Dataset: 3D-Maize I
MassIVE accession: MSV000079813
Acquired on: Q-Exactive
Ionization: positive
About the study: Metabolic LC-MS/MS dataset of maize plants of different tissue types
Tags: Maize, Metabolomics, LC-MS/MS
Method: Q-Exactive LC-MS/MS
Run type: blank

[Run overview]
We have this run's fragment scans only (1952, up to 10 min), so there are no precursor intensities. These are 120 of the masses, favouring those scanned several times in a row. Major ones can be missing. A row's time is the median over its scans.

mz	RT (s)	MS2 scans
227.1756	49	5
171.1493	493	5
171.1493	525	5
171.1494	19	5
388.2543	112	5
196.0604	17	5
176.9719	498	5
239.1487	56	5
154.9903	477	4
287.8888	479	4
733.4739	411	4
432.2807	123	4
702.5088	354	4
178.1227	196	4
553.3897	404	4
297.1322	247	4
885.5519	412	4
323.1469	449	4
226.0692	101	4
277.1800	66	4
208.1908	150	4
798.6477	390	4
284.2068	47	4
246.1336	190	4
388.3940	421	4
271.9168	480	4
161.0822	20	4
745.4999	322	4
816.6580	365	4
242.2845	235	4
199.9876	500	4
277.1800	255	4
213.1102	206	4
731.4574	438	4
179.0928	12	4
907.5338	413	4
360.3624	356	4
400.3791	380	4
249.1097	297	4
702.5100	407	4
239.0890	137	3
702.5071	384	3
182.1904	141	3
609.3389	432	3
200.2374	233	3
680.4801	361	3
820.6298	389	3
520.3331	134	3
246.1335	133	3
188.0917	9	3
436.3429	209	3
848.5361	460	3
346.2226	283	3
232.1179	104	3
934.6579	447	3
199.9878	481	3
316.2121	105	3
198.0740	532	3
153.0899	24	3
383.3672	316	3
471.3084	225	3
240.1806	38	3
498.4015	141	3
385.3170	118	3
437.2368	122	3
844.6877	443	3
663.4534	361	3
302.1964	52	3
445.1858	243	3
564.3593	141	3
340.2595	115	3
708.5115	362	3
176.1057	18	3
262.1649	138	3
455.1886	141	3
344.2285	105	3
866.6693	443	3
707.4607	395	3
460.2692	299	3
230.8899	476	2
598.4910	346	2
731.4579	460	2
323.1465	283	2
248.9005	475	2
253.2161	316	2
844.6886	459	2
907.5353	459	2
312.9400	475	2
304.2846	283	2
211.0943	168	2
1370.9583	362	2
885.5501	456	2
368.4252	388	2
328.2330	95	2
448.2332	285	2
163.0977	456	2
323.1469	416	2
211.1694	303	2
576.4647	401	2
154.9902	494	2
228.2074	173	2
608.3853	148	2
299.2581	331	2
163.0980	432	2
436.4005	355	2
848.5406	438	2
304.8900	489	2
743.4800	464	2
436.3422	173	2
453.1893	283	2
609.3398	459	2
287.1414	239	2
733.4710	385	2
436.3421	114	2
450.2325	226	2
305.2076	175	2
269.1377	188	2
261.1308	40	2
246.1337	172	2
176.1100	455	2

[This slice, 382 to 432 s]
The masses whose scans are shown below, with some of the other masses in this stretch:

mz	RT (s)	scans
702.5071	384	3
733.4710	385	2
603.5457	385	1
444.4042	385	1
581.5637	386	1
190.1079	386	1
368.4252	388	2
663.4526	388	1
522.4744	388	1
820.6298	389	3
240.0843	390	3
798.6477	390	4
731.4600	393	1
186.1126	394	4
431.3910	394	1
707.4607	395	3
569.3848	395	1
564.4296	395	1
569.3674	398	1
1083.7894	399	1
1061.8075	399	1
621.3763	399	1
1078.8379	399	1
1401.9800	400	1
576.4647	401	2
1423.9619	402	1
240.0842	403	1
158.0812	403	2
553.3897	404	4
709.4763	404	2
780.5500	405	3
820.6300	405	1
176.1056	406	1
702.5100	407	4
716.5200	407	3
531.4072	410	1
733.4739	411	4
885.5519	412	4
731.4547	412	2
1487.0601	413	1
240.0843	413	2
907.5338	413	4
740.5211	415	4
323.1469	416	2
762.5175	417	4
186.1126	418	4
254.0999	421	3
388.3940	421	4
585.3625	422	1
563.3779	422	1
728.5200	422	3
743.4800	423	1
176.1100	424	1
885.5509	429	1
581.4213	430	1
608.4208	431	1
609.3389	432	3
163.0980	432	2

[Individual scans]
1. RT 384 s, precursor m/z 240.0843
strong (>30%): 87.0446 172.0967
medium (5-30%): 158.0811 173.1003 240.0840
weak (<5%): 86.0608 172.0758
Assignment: C9H15NNaO5+; most likely C9H15NO5 as [M+Na]+. No structure assigned. Likely class: Carboxylic acids and derivatives. This ion alone may not settle the call.

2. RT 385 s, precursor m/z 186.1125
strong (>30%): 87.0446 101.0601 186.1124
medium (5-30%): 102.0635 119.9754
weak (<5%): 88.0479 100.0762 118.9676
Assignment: Composition C9H16NO3+; not identified further.

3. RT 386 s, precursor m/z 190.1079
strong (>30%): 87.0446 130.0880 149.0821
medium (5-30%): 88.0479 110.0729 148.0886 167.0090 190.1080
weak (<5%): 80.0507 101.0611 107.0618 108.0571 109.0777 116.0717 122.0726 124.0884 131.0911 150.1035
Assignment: Assigned product ions: 149.0821 C6H13O4+, 87.0446 C4H7O2+. Composition C8H16NO4+; not identified further.

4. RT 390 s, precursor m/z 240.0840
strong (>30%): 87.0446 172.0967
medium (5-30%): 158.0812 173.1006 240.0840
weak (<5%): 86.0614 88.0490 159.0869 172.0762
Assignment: C9H15NNaO5+; most likely C9H15NO5 as [M+Na]+. No structure assigned. Likely class: Carboxylic acids and derivatives. This ion alone may not settle the call.

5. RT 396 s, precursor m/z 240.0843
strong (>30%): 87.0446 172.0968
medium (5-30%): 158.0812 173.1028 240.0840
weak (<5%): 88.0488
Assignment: C9H15NNaO5+; most likely C9H15NO5 as [M+Na]+. No structure assigned. Likely class: Carboxylic acids and derivatives. This ion alone may not settle the call.

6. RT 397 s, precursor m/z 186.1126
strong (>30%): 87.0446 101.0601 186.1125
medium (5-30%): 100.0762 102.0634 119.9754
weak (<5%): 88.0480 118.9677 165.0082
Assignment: Composition C9H16NO3+; not identified further.

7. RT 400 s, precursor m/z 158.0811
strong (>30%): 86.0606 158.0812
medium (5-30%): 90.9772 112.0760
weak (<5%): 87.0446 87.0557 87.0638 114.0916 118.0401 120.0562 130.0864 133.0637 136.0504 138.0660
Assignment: Composition C7H12NO3+; not identified further.

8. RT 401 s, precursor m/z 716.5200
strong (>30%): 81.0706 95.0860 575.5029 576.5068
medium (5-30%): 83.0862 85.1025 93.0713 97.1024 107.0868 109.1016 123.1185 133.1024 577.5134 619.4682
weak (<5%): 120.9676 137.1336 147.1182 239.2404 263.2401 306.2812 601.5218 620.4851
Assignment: Assigned product ions: 575.5029 C37H67O4+, 109.1016 C8H13+, 107.0868 C8H11+, 95.0860 C7H11+, 83.0862 C6H11+, 81.0706 C6H9+. Level 3: PE 34:2 | C39H74NO8P | [M+H]+. Sum composition; the individual chains are not resolved.

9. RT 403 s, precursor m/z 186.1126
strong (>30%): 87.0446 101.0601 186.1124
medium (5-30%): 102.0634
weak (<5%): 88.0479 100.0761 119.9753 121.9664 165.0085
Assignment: Composition C9H16NO3+; not identified further.

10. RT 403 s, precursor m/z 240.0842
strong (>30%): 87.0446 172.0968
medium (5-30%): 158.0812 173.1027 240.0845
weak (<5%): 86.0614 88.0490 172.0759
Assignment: C9H15NNaO5+; most likely C9H15NO5 as [M+Na]+. No structure assigned. Likely class: Carboxylic acids and derivatives. This ion alone may not settle the call.

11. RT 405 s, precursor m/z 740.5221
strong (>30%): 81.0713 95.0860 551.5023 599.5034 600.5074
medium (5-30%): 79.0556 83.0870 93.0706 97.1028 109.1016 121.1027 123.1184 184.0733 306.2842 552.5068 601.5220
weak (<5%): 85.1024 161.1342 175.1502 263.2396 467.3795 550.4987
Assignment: Composition C41H75NO8P+; not identified further. Likely class: Glycerophospholipids.

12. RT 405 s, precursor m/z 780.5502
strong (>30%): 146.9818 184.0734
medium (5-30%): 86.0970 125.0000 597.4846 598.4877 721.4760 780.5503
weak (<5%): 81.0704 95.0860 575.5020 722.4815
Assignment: Composition C42H80NNaO8P+; not identified further. Likely class: Glycerophospholipids.

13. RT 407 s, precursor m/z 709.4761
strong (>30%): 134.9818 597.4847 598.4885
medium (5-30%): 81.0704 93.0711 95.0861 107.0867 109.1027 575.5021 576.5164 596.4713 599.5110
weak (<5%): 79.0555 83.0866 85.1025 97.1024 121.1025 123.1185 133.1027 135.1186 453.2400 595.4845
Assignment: Fragment formulas: 134.9818 CH5NaO4P+, 95.0861 C7H11+, 81.0704 C6H9+. C38H71NaO8P+; most likely C38H71O8P as [M+Na]+. No structure assigned. Likely class: Glycerophospholipids.

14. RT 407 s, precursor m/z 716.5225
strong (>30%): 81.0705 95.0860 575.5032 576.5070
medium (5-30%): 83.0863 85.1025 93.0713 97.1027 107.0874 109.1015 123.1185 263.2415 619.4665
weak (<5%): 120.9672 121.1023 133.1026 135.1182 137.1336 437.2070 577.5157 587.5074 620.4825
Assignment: Level 3: PE 34:2 | C39H74NO8P | [M+H]+.

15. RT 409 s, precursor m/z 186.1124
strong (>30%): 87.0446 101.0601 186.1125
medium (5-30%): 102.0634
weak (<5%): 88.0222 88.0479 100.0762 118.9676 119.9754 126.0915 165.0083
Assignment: Composition C9H16NO3+; not identified further.

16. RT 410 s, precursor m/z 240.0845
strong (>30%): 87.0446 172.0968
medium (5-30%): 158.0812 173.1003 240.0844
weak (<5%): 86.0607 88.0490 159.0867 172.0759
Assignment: C9H15NNaO5+; most likely C9H15NO5 as [M+Na]+. No structure assigned. Likely class: Carboxylic acids and derivatives. This ion alone may not settle the call.

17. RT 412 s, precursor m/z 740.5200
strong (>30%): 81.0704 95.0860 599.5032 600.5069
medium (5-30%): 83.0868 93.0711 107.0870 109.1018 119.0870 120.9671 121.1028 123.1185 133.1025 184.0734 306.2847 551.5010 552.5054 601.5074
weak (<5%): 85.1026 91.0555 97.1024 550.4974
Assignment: Composition C41H75NO8P+; not identified further. Likely class: Glycerophospholipids.

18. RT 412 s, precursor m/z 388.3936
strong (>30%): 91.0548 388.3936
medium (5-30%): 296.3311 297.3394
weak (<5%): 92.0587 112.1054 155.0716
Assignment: N-Benzyldimethylstearyl ammonium, CCCCCCCCCCCCCCCCCC[N+](C)(C)Cc1ccccc1 or a close isomer (C27H50N, [M]+). Likely class: Benzene and substituted derivatives.

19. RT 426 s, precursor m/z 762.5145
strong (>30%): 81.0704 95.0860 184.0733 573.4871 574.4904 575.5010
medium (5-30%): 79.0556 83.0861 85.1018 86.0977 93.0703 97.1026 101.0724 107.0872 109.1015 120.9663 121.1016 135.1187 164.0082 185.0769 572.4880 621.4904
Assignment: By mass alone: 109.1015 C8H13+, 95.0860 C7H11+, 93.0703 C7H9+, 83.0861 C6H11+, 81.0704 C6H9+.

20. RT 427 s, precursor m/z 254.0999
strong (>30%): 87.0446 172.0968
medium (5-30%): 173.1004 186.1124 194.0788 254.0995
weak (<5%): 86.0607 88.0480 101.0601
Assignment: [M+Na]+ of C10H17NO5; best candidate, uncertain: 2-[acetyl(2-acetyloxyethyl)amino]ethyl acetate, CC(=O)OCCN(CCOC(C)=O)C(C)=O. Likely class: Carboxylic acids and derivatives.
Chance of each structure for C10H17NO5 [M+Na]+: 2-[acetyl(2-acetyloxyethyl)amino]ethyl acetate, CC(=O)OCCN(CCOC(C)=O)C(C)=O: 0.65; none of these: 0.35

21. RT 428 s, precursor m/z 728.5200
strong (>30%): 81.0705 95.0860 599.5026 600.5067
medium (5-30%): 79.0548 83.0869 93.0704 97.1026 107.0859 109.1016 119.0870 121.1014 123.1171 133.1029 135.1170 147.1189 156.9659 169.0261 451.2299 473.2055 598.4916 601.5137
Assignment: Assigned product ions: 599.5026 C39H67O4+, 169.0261 C4H10O5P+, 109.1016 C8H13+, 95.0860 C7H11+, 93.0704 C7H9+, 81.0705 C6H9+. Likely CCCCCC=CCC=CCCCCCCCC(=O)OCC(COP(=O)(O)OC)OC(=O)CCCCCCCC=CCC=CCCCCC or a close isomer (C40H71O8P, [M+NH4]+).

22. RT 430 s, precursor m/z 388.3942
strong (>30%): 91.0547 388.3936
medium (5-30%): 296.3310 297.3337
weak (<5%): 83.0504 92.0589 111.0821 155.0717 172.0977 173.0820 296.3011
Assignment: Candidate ion formulas, none certain: C27H50N+ 0.88. Assuming C27H50N+: assigned ions: 296.3310 C20H42N+, 91.0547 C7H7+.

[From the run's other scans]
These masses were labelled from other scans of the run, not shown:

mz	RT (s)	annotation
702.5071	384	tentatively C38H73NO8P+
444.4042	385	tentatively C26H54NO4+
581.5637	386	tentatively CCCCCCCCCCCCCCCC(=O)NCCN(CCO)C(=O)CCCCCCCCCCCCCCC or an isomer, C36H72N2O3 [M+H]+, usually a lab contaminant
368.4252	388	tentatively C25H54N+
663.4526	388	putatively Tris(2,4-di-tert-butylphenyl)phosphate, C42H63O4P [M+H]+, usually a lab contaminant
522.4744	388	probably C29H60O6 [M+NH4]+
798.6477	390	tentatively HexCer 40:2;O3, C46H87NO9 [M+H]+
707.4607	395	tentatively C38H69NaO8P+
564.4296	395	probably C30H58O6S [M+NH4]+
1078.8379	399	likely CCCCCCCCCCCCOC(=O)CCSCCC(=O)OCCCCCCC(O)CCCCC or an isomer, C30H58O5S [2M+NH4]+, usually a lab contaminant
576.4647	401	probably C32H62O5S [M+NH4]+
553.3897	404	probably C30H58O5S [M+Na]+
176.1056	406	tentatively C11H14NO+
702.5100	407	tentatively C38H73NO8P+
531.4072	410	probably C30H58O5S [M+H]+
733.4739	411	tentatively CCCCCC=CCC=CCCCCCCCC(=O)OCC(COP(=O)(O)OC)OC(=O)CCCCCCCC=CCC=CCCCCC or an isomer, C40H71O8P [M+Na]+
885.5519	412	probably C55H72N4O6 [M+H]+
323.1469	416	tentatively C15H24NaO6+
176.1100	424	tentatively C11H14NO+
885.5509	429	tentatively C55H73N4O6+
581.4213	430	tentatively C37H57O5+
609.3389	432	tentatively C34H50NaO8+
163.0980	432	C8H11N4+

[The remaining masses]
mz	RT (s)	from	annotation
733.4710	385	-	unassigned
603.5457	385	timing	probably [M+Na]+ of the molecule that gives 581.5637 (C36H72N2O3), usually a lab contaminant
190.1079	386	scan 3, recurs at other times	C8H16NO4+ (perhaps background, or a peak's tail)
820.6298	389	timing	probably [M+Na]+ of the molecule that gives 798.6477 (tentatively HexCer 40:2;O3)
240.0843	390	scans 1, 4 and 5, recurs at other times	probably C9H15NO5 [M+Na]+ (perhaps background, or a peak's tail)
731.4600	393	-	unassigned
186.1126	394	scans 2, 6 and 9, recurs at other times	C9H16NO3+ (perhaps background, or a peak's tail)
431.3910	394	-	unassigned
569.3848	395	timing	probably [M+Na]+ of the molecule that gives 564.4296 (C30H58O6S)
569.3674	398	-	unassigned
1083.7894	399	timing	probably [2M+Na]+ of the molecule that gives 1078.8379 (likely CCCCCCCCCCCCOC(=O)CCSCCC(=O)OCCCCCCC(O)CCCCC or an isomer), usually a lab contaminant
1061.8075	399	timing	probably [2M+H]+ of the molecule that gives 1078.8379 (likely CCCCCCCCCCCCOC(=O)CCSCCC(=O)OCCCCCCC(O)CCCCC or an isomer), usually a lab contaminant
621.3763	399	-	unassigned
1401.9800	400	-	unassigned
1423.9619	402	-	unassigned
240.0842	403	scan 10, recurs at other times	probably C9H15NO5 [M+Na]+ (perhaps background, or a peak's tail)
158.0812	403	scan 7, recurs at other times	C7H12NO3+ (perhaps background, or a peak's tail)
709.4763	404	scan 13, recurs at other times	probably C38H71O8P [M+Na]+ (perhaps background, or a peak's tail)
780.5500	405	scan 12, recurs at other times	C42H80NNaO8P+ (perhaps background, or a peak's tail)
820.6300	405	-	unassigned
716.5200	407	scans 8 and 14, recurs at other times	PE 34:2, C39H74NO8P [M+H]+ (perhaps background, or a peak's tail)
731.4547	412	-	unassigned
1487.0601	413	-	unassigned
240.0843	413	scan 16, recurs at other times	probably C9H15NO5 [M+Na]+ (perhaps background, or a peak's tail)
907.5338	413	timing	probably [M+Na]+ of the molecule that gives 885.5519 (C55H72N4O6)
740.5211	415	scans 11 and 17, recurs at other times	C41H75NO8P+ (perhaps background, or a peak's tail)
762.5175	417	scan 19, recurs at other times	unassigned (perhaps background, or a peak's tail)
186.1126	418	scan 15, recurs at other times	C9H16NO3+ (perhaps background, or a peak's tail)
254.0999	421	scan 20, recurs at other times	tentatively 2-[acetyl(2-acetyloxyethyl)amino]ethyl acetate, C10H17NO5 [M+Na]+, usually a lab contaminant (perhaps background, or a peak's tail)
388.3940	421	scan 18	N-Benzyldimethylstearyl ammonium or an isomer, C27H50N [M]+, usually a lab contaminant
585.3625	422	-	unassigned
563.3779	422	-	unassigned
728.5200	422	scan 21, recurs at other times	likely CCCCCC=CCC=CCCCCCCCC(=O)OCC(COP(=O)(O)OC)OC(=O)CCCCCCCC=CCC=CCCCCC or an isomer, C40H71O8P [M+NH4]+ (perhaps background, or a peak's tail)
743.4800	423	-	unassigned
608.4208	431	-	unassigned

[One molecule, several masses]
- At 386 s, 2 masses probably come from one molecule, tentatively CCCCCCCCCCCCCCCC(=O)NCCN(CCO)C(=O)CCCCCCCCCCCCCCC or an isomer (C36H72N2O3), usually a lab contaminant: 581.5637 [M+H]+ and 603.5457 [M+Na]+.
- At 390 s, 2 masses probably come from one molecule, tentatively HexCer 40:2;O3 (C46H87NO9): 798.6477 [M+H]+ and 820.6298 [M+Na]+.
- At 395 s, 2 masses probably come from one molecule, C30H58O6S: 564.4296 [M+NH4]+ and 569.3848 [M+Na]+.
- At 399 s, 3 masses probably come from one molecule, likely CCCCCCCCCCCCOC(=O)CCSCCC(=O)OCCCCCCC(O)CCCCC or an isomer (C30H58O5S), usually a lab contaminant: 1078.8379 [2M+NH4]+, 1061.8075 [2M+H]+ and 1083.7894 [2M+Na]+.
- At 412 s, 2 masses probably come from one molecule, C55H72N4O6: 885.5519 [M+H]+ and 907.5338 [M+Na]+.